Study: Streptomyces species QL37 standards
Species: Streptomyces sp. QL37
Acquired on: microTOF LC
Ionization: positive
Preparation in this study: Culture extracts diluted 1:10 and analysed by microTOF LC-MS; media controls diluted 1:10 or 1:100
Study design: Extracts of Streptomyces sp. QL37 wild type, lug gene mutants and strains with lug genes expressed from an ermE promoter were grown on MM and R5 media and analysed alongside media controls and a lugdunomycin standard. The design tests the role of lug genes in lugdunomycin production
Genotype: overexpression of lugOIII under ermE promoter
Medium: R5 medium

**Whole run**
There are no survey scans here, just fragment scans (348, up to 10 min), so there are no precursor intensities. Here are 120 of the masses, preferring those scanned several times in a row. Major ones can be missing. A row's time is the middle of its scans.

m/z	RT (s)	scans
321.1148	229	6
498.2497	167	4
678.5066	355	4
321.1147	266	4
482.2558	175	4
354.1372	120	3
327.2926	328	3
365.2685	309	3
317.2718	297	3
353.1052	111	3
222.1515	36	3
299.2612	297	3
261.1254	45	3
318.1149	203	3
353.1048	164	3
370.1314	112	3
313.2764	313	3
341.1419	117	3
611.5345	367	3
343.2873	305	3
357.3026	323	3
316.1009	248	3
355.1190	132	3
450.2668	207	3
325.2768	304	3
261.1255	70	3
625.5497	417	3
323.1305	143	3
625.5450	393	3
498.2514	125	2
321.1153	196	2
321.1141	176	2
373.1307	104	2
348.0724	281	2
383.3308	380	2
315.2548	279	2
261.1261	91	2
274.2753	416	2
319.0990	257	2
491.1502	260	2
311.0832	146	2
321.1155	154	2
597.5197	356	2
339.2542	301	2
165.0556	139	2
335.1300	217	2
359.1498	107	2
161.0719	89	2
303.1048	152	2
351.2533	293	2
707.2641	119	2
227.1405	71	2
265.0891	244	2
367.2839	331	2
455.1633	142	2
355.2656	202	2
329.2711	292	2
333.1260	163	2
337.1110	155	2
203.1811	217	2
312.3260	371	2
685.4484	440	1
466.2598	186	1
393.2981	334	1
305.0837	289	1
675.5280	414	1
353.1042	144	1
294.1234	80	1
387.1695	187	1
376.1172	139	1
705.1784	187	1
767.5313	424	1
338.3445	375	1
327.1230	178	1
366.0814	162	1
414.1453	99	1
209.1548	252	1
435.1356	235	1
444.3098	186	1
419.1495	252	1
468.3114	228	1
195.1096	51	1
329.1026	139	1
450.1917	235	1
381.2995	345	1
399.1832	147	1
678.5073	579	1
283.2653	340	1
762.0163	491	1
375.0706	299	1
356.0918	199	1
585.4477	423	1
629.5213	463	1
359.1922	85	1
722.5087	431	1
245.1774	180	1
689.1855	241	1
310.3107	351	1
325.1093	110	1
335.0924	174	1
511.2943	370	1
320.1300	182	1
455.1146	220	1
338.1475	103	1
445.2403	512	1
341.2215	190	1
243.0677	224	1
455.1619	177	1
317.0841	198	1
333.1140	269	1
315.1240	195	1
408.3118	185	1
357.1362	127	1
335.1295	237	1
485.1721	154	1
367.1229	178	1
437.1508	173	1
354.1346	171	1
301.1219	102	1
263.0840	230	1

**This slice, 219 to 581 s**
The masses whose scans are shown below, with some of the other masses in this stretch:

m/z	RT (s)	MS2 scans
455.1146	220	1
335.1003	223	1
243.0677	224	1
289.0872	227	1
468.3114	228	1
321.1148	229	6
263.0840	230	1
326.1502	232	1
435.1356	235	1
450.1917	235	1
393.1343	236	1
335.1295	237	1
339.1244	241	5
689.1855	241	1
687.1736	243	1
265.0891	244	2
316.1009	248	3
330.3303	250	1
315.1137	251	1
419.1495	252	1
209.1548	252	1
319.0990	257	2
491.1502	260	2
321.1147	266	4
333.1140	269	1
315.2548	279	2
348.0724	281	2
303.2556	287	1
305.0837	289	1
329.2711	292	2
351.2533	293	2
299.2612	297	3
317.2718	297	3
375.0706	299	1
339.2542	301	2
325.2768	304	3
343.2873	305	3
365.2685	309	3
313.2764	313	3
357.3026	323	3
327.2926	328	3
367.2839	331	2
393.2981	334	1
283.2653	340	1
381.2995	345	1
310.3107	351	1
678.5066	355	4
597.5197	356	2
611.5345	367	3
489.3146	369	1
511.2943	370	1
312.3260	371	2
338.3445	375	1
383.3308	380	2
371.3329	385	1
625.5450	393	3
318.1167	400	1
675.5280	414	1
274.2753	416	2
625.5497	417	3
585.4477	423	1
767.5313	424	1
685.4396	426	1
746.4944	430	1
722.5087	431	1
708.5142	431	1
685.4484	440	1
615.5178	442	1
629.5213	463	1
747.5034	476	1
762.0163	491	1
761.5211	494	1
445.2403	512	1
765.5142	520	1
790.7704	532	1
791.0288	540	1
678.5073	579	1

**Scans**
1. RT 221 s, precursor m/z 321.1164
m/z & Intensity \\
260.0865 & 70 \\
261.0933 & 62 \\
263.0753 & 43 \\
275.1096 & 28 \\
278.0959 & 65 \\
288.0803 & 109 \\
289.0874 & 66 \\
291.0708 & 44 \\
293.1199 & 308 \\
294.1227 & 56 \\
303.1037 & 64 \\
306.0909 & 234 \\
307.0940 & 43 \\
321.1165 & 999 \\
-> Candidate ion formulas, none certain: C17H21O4S+, score 0.62; C11H22NaO9+, score 0.37. If C17H21O4S+: assigned ions: 303.1037 C17H19O3S+, 293.1199 C16H21O3S+, 291.0708 C15H15O4S+, 289.0874 C16H17O3S+, 275.1096 C16H19O2S+, 263.0753 C14H15O3S+, 261.0933 C15H17O2S+. Losses from the precursor: H2O to 303.1037, CO to 293.1199, CH4O to 289.0874, C2H4O2 to 261.0933.

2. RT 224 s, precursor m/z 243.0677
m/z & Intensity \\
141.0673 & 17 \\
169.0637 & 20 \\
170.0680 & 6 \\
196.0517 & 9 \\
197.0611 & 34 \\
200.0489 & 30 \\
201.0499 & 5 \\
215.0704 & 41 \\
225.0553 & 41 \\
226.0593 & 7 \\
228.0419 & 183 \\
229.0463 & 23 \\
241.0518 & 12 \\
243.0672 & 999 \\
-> Ion C14H11O4+, likely [M+H]+ of C14H10O4; structure open. Estimated probability 0.96.
Annotated peaks:
169.0637 C12H9O+ (loss of C2H2O3)
197.0611 C13H9O2+ (loss of CH2O2)
215.0704 C13H11O3+ (loss of CO)
225.0553 C14H9O3+ (loss of H2O)
243.0672 C14H11O4+ precursor

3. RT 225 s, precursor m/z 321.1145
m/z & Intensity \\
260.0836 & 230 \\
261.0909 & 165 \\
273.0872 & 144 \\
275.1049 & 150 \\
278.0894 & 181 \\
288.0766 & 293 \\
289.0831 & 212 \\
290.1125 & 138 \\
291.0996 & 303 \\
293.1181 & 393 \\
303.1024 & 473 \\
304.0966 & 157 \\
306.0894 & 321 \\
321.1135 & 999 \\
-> Ion C20H17O4+, likely [M+H]+ of C20H16O4; structure open. Estimated probability 0.77.
Annotated peaks:
261.0909 C18H13O2+ (loss of C2H4O2)
275.1049 C19H15O2+ (loss of CH2O2)
289.0831 C19H13O3+ (loss of CH4O)
291.0996 C19H15O3+ (loss of CH2O)
293.1181 C19H17O3+ (loss of CO)
303.1024 C20H15O3+ (loss of H2O)
321.1135 C20H17O4+ precursor

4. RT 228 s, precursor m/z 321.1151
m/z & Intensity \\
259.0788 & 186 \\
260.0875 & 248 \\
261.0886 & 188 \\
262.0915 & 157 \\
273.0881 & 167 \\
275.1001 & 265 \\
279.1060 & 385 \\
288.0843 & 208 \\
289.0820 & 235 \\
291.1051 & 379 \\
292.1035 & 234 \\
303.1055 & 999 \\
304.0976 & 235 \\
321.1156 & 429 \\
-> Tentative composition C20H17O4+. A better scan would help confirm this.

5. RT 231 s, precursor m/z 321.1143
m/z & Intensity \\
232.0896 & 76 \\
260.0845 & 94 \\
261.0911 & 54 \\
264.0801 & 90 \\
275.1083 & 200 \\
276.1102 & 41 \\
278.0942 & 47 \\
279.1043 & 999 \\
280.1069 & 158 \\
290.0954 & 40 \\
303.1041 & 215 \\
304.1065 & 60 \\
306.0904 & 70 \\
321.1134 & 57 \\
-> Tentative composition C20H17O4+. Estimated probability 0.77.
Annotated peaks:
261.0911 C18H13O2+ (loss of C2H4O2)
275.1083 C19H15O2+ (loss of CH2O2)
279.1043 C18H15O3+ (loss of C2H2O)
303.1041 C20H15O3+ (loss of H2O)
321.1134 C20H17O4+ precursor

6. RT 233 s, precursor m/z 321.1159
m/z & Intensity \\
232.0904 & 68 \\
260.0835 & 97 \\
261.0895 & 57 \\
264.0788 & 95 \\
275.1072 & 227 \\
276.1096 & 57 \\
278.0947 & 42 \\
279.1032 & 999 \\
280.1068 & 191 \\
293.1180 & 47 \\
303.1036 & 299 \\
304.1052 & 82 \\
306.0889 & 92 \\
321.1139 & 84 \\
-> Tentative composition C20H17O4+. Estimated probability 0.77.
Annotated peaks:
261.0895 C18H13O2+ (loss of C2H4O2)
275.1072 C19H15O2+ (loss of CH2O2)
279.1032 C18H15O3+ (loss of C2H2O)
293.1180 C19H17O3+ (loss of CO)
303.1036 C20H15O3+ (loss of H2O)
321.1139 C20H17O4+ precursor

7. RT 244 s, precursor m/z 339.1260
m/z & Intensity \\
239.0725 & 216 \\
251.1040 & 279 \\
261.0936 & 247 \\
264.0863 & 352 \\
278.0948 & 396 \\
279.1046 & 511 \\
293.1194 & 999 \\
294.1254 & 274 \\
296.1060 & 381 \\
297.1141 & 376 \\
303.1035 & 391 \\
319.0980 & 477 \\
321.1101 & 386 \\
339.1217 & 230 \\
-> Ion C20H19O5+, likely [M+H]+ of C20H18O5; structure open. A better scan would help confirm this. Estimated probability 0.87.
Candidates for C20H18O5 [M+H]+, with the chance of each:
COc1cccc2c1C1Oc3ccc4c(c3C2O1)C(=O)CC(C)(O)C4: 16%
12-deoxo-12-hydroxy-8-O-methyltetrangomycin, COc1cccc2c1C(=O)c1ccc3c(c1C2O)C(=O)CC(C)(O)C3: 3%
Angucyclinone C, COc1cccc2c1COc1ccc3c(c1C2=O)C(=O)CC(C)(O)C3: 3%
not listed: 78%
Annotated peaks:
239.0725 C15H11O3+ (loss of C5H8O2)
251.1040 C17H15O2+ (loss of C3H4O3)
261.0936 C18H13O2+ (loss of C2H6O3)
279.1046 C18H15O3+ (loss of C2H4O2)
293.1194 C19H17O3+ (loss of CH2O2)
297.1141 C18H17O4+ (loss of C2H2O)
303.1035 C20H15O3+ (loss of 2 H2O)
321.1101 C20H17O4+ (loss of H2O)
339.1217 C20H19O5+ precursor

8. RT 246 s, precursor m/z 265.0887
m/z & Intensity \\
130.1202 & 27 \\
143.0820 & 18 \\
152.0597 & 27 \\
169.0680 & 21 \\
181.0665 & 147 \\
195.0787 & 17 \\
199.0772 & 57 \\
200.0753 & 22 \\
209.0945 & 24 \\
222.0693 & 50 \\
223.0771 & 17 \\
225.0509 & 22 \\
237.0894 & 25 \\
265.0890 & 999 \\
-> Reads as calcium adduct ion (CaC11H17N2O3+). Estimated probability 0.69.

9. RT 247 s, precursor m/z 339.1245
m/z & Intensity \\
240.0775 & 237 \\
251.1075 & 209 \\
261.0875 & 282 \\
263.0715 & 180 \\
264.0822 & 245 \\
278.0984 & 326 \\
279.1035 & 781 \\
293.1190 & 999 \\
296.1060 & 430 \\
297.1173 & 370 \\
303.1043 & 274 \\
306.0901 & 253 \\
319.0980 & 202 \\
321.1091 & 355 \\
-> Ion C20H19O5+, likely [M+H]+ of C20H18O5; structure open. Estimated probability 0.78.
Annotated peaks:
251.1075 C17H15O2+ (loss of C3H4O3)
263.0715 C17H11O3+ (loss of C3H8O2)
279.1035 C18H15O3+ (loss of C2H4O2)
293.1190 C19H17O3+ (loss of CH2O2)
303.1043 C20H15O3+ (loss of 2 H2O)
321.1091 C20H17O4+ (loss of H2O)

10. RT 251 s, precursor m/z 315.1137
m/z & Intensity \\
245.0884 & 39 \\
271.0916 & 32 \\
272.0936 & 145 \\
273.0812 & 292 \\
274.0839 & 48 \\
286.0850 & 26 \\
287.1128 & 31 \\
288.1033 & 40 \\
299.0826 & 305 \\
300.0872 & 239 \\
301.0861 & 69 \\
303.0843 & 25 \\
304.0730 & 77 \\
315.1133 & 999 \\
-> Tentative composition C20H15N2O2+. Estimated probability 0.59.
Annotated peaks:
286.0850 C19H12NO2+ (loss of CH3N)
288.1033 C19H14NO2+ (loss of HCN)
299.0826 C19H11N2O2+ (loss of CH4)
315.1133 C20H15N2O2+ precursor

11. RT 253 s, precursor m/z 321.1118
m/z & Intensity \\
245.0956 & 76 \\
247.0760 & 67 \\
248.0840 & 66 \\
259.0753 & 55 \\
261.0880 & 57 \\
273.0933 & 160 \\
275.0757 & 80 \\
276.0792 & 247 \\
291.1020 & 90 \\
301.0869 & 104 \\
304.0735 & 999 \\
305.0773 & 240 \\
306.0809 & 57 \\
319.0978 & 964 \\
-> Ion C20H17O4+, likely [M+H]+ of C20H16O4; structure open.

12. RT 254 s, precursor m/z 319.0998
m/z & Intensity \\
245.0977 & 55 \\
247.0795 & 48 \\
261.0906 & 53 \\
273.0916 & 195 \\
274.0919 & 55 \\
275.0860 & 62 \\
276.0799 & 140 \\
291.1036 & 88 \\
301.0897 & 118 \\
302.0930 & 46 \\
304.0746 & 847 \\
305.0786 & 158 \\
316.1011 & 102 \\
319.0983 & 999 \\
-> Ion C20H15O4+, likely [M+H]+ of C20H14O4; structure open. Estimated probability 0.80.
Annotated peaks:
245.0977 C18H13O+ (loss of C2H2O3)
261.0906 C18H13O2+ (loss of C2H2O2)
273.0916 C19H13O2+ (loss of CH2O2)
291.1036 C19H15O3+ (loss of CO)
319.0983 C20H15O4+ precursor

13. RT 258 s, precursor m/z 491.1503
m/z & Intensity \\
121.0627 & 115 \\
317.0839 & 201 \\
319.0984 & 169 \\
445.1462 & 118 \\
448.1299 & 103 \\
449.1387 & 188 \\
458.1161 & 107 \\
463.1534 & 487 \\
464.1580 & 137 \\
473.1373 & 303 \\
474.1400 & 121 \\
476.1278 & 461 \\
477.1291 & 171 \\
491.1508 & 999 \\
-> Ion C31H23O6+, likely [M+H]+ of C31H22O6; structure open. Estimated probability 0.82.
Annotated peaks:
317.0839 C20H13O4+ (loss of C11H10O2)
319.0984 C20H15O4+ (loss of C11H8O2)
445.1462 C30H21O4+ (loss of CH2O2)
449.1387 C29H21O5+ (loss of C2H2O)
463.1534 C30H23O5+ (loss of CO)
473.1373 C31H21O5+ (loss of H2O)
491.1508 C31H23O6+ precursor

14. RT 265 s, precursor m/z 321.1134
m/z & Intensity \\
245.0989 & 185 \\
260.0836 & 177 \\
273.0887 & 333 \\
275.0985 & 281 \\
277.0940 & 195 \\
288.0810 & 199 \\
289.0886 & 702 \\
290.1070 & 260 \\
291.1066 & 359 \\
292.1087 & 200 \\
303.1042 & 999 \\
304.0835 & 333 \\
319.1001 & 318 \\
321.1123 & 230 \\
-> Tentative composition C20H17O4+. A better scan would help confirm this.

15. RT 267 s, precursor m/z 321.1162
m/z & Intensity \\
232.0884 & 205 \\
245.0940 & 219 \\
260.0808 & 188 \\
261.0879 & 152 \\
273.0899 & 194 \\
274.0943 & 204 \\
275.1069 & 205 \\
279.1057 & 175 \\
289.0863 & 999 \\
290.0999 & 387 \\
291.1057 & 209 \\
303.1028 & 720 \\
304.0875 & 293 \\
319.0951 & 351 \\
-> Tentative composition C20H17O4+. Estimated probability 0.57.
Annotated peaks:
245.0940 C18H13O+ (loss of C2H4O3)
261.0879 C18H13O2+ (loss of C2H4O2)
273.0899 C19H13O2+ (loss of CH4O2)
275.1069 C19H15O2+ (loss of CH2O2)
289.0863 C19H13O3+ (loss of CH4O)
303.1028 C20H15O3+ (loss of H2O)

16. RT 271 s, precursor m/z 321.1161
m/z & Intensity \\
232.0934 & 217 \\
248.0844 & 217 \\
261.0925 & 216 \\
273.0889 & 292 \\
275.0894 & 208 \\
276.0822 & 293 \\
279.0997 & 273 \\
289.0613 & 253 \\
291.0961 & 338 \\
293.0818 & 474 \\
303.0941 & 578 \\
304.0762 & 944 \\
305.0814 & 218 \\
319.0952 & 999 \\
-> Tentative composition C20H17O4+. A better scan would help confirm this.

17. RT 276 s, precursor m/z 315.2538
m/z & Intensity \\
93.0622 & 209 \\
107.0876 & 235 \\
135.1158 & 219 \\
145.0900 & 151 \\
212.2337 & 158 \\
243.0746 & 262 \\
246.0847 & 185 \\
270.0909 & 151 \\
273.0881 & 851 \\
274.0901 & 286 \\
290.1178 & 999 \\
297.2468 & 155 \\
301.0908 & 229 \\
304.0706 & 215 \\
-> Tentative composition C18H35O4+. A better scan would help confirm this. Some main peaks are unassigned, so the spectrum may be mixed.

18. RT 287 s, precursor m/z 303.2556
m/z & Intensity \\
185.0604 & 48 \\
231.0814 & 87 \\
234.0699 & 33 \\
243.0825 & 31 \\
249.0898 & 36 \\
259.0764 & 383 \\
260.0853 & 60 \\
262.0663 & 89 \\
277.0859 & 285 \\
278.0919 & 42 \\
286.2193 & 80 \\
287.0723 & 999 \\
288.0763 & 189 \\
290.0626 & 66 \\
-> Tentative composition C17H35O4+. A better scan would help confirm this. Some main peaks are unassigned, so the spectrum may be mixed.

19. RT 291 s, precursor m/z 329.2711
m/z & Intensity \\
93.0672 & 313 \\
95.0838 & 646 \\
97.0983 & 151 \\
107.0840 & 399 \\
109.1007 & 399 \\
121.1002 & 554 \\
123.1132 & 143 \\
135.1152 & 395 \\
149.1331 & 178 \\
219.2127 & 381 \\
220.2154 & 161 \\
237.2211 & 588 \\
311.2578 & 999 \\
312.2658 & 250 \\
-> Ion C19H37O4+, likely [M+H]+ of C19H36O4; structure open. Estimated probability 0.99. Class: Glycerolipids.
Annotated peaks:
95.0838 C7H11+
107.0840 C8H11+
109.1007 C8H13+
121.1002 C9H13+
135.1152 C10H15+
149.1331 C11H17+
219.2127 C16H27+
237.2211 C16H29O+ (loss of C3H8O3)
311.2578 C19H35O3+ (loss of H2O)

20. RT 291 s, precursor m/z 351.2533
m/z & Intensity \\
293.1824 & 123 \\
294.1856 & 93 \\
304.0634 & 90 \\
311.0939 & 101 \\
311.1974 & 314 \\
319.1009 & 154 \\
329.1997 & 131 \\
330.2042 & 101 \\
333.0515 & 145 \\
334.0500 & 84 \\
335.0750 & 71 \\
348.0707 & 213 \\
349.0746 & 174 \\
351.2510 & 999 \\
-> Elutes with scan 19, and together they fit one molecule, C19H36O4, as [M+H]+ there and [M+Na]+ here. The ion is then C19H36NaO4+.

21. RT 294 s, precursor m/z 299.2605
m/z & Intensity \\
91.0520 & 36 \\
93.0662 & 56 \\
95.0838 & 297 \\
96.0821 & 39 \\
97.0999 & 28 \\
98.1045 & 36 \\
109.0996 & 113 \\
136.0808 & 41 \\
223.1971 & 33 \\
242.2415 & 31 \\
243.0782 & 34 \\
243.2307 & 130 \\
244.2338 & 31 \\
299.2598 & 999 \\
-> Ion C18H35O3+, likely [M+H]+ of C18H34O3; structure open. Estimated probability 0.79.
Annotated peaks:
95.0838 C7H11+
97.0999 C7H13+
109.0996 C8H13+ (loss of C10H22O3)
243.2307 C15H31O2+ (loss of C3H4O)
299.2598 C18H35O3+ precursor

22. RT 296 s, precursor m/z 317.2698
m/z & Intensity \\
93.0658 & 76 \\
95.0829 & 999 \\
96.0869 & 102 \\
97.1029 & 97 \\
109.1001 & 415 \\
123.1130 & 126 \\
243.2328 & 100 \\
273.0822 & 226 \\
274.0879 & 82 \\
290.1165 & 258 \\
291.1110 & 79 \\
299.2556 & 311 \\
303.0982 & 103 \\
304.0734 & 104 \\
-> The ion is C18H37O4+. Some main peaks are unassigned, so the spectrum may be mixed.

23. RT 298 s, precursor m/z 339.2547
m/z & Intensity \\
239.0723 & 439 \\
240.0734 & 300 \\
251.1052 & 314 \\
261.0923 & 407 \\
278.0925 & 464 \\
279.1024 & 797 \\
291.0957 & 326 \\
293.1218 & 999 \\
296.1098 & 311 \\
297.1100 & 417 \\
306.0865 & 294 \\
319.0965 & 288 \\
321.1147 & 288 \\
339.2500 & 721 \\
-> The ion is C18H36NaO4+. Another ion of the same compound would help confirm this. Some main peaks are unassigned, so the spectrum may be mixed.

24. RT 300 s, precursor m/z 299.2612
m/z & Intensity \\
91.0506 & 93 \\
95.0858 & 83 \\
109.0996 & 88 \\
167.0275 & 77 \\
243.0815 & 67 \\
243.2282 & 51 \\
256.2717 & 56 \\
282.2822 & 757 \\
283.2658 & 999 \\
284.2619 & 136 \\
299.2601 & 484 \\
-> Tentative composition C18H35O3+. A better scan would help confirm this.

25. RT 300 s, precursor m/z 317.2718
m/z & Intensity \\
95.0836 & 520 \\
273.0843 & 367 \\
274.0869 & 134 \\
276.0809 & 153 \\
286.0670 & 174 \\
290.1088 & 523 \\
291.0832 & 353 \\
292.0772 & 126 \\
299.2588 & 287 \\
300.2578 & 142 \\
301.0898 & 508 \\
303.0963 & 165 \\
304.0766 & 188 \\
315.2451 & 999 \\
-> The ion is C18H37O4+. A better scan would help confirm this. Some main peaks are unassigned, so the spectrum may be mixed.

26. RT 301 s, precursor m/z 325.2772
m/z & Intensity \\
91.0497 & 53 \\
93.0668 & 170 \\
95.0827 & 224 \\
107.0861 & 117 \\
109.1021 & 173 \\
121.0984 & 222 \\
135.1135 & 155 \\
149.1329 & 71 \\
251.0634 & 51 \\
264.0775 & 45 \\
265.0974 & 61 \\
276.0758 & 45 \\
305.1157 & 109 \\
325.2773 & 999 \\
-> Tentative composition C20H37O3+. A better scan would help confirm this.

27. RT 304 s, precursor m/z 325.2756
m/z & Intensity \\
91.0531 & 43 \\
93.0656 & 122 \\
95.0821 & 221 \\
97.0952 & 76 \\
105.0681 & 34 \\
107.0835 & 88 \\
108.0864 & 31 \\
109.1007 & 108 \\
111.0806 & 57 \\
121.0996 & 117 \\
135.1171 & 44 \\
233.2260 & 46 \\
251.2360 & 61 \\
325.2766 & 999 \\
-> Tentative composition C20H37O3+.

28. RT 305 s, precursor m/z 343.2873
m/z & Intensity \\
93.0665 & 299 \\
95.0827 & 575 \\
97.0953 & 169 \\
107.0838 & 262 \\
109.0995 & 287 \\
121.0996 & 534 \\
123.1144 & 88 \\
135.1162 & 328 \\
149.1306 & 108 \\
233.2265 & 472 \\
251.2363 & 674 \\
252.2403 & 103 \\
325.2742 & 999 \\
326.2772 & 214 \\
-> Ion C20H39O4+, likely [M+H]+ of C20H38O4; structure open. Estimated probability 0.85. Class: Glycerolipids.
Annotated peaks:
107.0838 C8H11+
109.0995 C8H13+
121.0996 C9H13+
135.1162 C10H15+
149.1306 C11H17+
233.2265 C17H29+
251.2363 C17H31O+ (loss of C3H8O3)
325.2742 C20H37O3+ (loss of H2O)

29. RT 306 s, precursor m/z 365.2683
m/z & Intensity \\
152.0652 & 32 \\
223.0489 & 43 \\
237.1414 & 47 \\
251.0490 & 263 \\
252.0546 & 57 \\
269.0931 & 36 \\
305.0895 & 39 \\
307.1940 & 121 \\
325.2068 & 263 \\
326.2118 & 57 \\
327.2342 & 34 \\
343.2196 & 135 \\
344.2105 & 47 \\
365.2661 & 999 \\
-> Appears at about the same time as scan 28, and the two masses fit one molecule, C20H38O4, as [M+H]+ there and [M+Na]+ here. So this ion is probably C20H38NaO4+.

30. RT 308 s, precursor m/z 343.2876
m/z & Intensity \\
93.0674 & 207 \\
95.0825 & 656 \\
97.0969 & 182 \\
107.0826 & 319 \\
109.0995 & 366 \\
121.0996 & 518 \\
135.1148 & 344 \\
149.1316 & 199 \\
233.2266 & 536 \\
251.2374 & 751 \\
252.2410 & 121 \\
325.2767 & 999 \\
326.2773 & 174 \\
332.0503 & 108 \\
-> Ion C20H39O4+, likely [M+H]+ of C20H38O4; structure open. Estimated probability 0.85. Class: Glycerolipids.
Annotated peaks:
109.0995 C8H13+
121.0996 C9H13+
149.1316 C11H17+
233.2266 C17H29+
251.2374 C17H31O+ (loss of C3H8O3)
325.2767 C20H37O3+ (loss of H2O)

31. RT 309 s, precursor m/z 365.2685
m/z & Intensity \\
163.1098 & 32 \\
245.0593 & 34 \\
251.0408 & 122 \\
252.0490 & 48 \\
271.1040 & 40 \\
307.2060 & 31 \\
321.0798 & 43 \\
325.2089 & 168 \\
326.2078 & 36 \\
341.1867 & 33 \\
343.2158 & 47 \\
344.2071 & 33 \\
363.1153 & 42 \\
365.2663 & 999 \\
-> Appears at about the same time as scan 28, and together they fit one molecule, C20H38O4, as [M+H]+ there and [M+Na]+ here. The ion is then C20H38NaO4+.

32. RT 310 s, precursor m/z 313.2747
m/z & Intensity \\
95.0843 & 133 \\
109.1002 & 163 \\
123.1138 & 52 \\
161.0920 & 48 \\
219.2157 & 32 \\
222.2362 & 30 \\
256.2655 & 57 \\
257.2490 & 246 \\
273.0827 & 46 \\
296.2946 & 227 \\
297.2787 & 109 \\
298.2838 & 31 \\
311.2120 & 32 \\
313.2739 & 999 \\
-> Tentative composition C19H37O3+. A better scan would help confirm this.

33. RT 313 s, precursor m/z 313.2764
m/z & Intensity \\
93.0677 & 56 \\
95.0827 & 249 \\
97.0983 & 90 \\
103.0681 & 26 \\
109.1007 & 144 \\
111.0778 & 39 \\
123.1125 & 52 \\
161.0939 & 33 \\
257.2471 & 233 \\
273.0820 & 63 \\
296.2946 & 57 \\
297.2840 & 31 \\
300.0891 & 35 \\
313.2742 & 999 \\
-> Tentative composition C19H37O3+. A better scan would help confirm this.

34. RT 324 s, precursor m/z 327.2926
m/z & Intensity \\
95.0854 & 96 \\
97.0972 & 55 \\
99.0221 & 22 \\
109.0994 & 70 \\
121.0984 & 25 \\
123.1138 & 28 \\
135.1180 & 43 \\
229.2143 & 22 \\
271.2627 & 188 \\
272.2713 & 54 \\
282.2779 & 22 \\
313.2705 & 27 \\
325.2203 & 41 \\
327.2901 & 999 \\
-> Candidate ion formulas, none certain: C20H39O3+, score 0.39.

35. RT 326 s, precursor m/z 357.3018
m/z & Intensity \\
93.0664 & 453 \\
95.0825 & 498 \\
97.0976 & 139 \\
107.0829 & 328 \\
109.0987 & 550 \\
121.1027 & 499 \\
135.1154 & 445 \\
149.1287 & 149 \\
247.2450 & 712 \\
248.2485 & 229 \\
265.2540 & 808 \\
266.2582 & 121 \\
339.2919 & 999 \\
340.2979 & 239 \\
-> Ion C21H41O4+, likely [M+H]+ of C21H40O4; structure open.

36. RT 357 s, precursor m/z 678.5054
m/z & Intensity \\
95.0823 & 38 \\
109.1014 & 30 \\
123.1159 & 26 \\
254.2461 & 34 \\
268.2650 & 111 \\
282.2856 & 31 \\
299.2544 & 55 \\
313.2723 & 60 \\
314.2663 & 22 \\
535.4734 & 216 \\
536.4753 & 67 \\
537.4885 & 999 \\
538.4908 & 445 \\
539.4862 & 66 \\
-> Ion C36H73NO8P+, likely [M+H]+ of C36H72NO8P; structure open. Estimated probability 0.98. Class: Glycerophospholipids.
Annotated peaks:
268.2650 C17H34NO+
299.2544 C18H35O3+
313.2723 C19H37O3+
535.4734 C34H63O4+
537.4885 C34H65O4+ (loss of C2H8NO4P)

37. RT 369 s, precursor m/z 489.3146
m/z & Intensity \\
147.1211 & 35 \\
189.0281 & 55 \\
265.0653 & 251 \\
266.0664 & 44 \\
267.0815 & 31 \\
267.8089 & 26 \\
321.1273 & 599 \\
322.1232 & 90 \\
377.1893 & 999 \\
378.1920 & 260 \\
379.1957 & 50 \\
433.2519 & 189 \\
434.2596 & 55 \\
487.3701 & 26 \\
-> Ion C29H46O4P+, likely [M+H]+ of C29H45O4P; structure open. Estimated probability 0.95. Class: Organic phosphoric acids and derivatives.
Annotated peaks:
321.1273 C17H22O4P+ (loss of C12H24)
377.1893 C21H30O4P+ (loss of C8H16)
433.2519 C25H38O4P+ (loss of C4H8)

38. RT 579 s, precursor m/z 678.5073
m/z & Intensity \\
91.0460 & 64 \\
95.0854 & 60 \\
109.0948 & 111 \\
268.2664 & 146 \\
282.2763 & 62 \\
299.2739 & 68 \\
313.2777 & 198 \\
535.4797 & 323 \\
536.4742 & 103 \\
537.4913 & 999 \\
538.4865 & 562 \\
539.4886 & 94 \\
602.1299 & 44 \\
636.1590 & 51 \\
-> phosphatidylethanolamine; PE 31:0; C36H72NO8P; [M+H]+.
Annotated peaks:
95.0854 C7H11+
268.2664 C17H34NO+
282.2763 C18H36NO+
299.2739 C22H35+
535.4797 C31H68O4P+ (loss of C5H5NO4)
536.4742 C30H67NO4P+ (loss of C6H6O4)
537.4913 C34H65O4+ (loss of C2H8NO4P)
538.4865 C33H64NO4+ (loss of C3H9O4P)

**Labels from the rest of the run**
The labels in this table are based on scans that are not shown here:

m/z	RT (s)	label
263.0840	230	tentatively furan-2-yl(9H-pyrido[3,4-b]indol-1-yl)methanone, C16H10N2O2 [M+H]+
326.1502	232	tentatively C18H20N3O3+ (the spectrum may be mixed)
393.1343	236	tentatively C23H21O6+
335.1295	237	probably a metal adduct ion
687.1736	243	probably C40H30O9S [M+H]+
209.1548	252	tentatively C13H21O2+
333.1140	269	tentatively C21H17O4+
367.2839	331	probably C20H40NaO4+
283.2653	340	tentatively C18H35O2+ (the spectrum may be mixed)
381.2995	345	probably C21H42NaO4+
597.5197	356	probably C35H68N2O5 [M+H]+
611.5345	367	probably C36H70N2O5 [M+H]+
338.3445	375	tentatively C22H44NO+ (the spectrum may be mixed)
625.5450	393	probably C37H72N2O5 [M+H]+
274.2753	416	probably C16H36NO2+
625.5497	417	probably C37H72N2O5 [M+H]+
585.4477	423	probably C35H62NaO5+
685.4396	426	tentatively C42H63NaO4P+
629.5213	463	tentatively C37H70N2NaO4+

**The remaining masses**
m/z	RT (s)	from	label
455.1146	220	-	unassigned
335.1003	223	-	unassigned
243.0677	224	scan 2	probably C14H10O4 [M+H]+
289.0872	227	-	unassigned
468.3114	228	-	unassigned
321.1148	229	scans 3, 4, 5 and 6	probably C20H16O4 [M+H]+
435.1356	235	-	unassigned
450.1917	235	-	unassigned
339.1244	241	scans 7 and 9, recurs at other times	probably C20H18O5 [M+H]+ (perhaps background, or a peak's tail)
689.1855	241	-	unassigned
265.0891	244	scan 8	probably a calcium adduct ion
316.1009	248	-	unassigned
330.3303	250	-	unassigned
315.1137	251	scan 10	tentatively C20H15N2O2+
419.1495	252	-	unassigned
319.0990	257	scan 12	probably C20H14O4 [M+H]+
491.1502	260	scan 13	probably C31H22O6 [M+H]+
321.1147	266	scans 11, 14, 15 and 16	probably C20H16O4 [M+H]+
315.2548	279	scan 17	tentatively C18H35O4+ (the spectrum may be mixed)
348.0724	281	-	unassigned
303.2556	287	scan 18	tentatively C17H35O4+ (the spectrum may be mixed)
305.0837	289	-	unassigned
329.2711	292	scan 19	probably C19H36O4 [M+H]+
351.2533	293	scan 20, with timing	probably [M+Na]+ of the molecule that gives 329.2711 (C19H36O4)
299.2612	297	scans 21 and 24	probably C18H34O3 [M+H]+
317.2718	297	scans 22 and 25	probably C18H37O4+ (the spectrum may be mixed)
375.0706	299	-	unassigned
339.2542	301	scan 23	probably C18H36NaO4+ (the spectrum may be mixed)
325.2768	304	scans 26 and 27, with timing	probably [M+H-H2O]+ of the molecule that gives 343.2873 (C20H38O4)
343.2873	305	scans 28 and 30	probably C20H38O4 [M+H]+
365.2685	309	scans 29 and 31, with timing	probably [M+Na]+ of the molecule that gives 343.2873 (C20H38O4)
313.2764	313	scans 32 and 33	tentatively C19H37O3+
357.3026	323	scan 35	probably C21H40O4 [M+H]+
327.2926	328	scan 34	unassigned
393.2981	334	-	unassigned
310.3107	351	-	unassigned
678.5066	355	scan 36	probably C36H72NO8P [M+H]+
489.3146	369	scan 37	probably C29H45O4P [M+H]+
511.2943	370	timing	probably [M+Na]+ of the molecule that gives 489.3146 (C29H45O4P)
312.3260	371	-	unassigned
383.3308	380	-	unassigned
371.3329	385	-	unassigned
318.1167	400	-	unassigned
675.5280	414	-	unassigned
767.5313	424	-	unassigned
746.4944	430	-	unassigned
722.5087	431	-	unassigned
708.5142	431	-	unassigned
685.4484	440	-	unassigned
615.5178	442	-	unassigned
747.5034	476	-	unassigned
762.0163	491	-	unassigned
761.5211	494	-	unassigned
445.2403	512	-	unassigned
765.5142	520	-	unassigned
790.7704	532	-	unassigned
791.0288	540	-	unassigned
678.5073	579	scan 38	PE 31:0, C36H72NO8P [M+H]+

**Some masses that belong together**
- At 292 s, 2 masses probably come from one molecule, C19H36O4: 329.2711 [M+H]+ and 351.2533 [M+Na]+.
- At 305 s, 3 masses probably come from one molecule, C20H38O4: 343.2873 [M+H]+, 365.2685 [M+Na]+ and 325.2768 [M+H-H2O]+.
- At 369 s, 2 masses probably come from one molecule, C29H45O4P: 489.3146 [M+H]+ and 511.2943 [M+Na]+.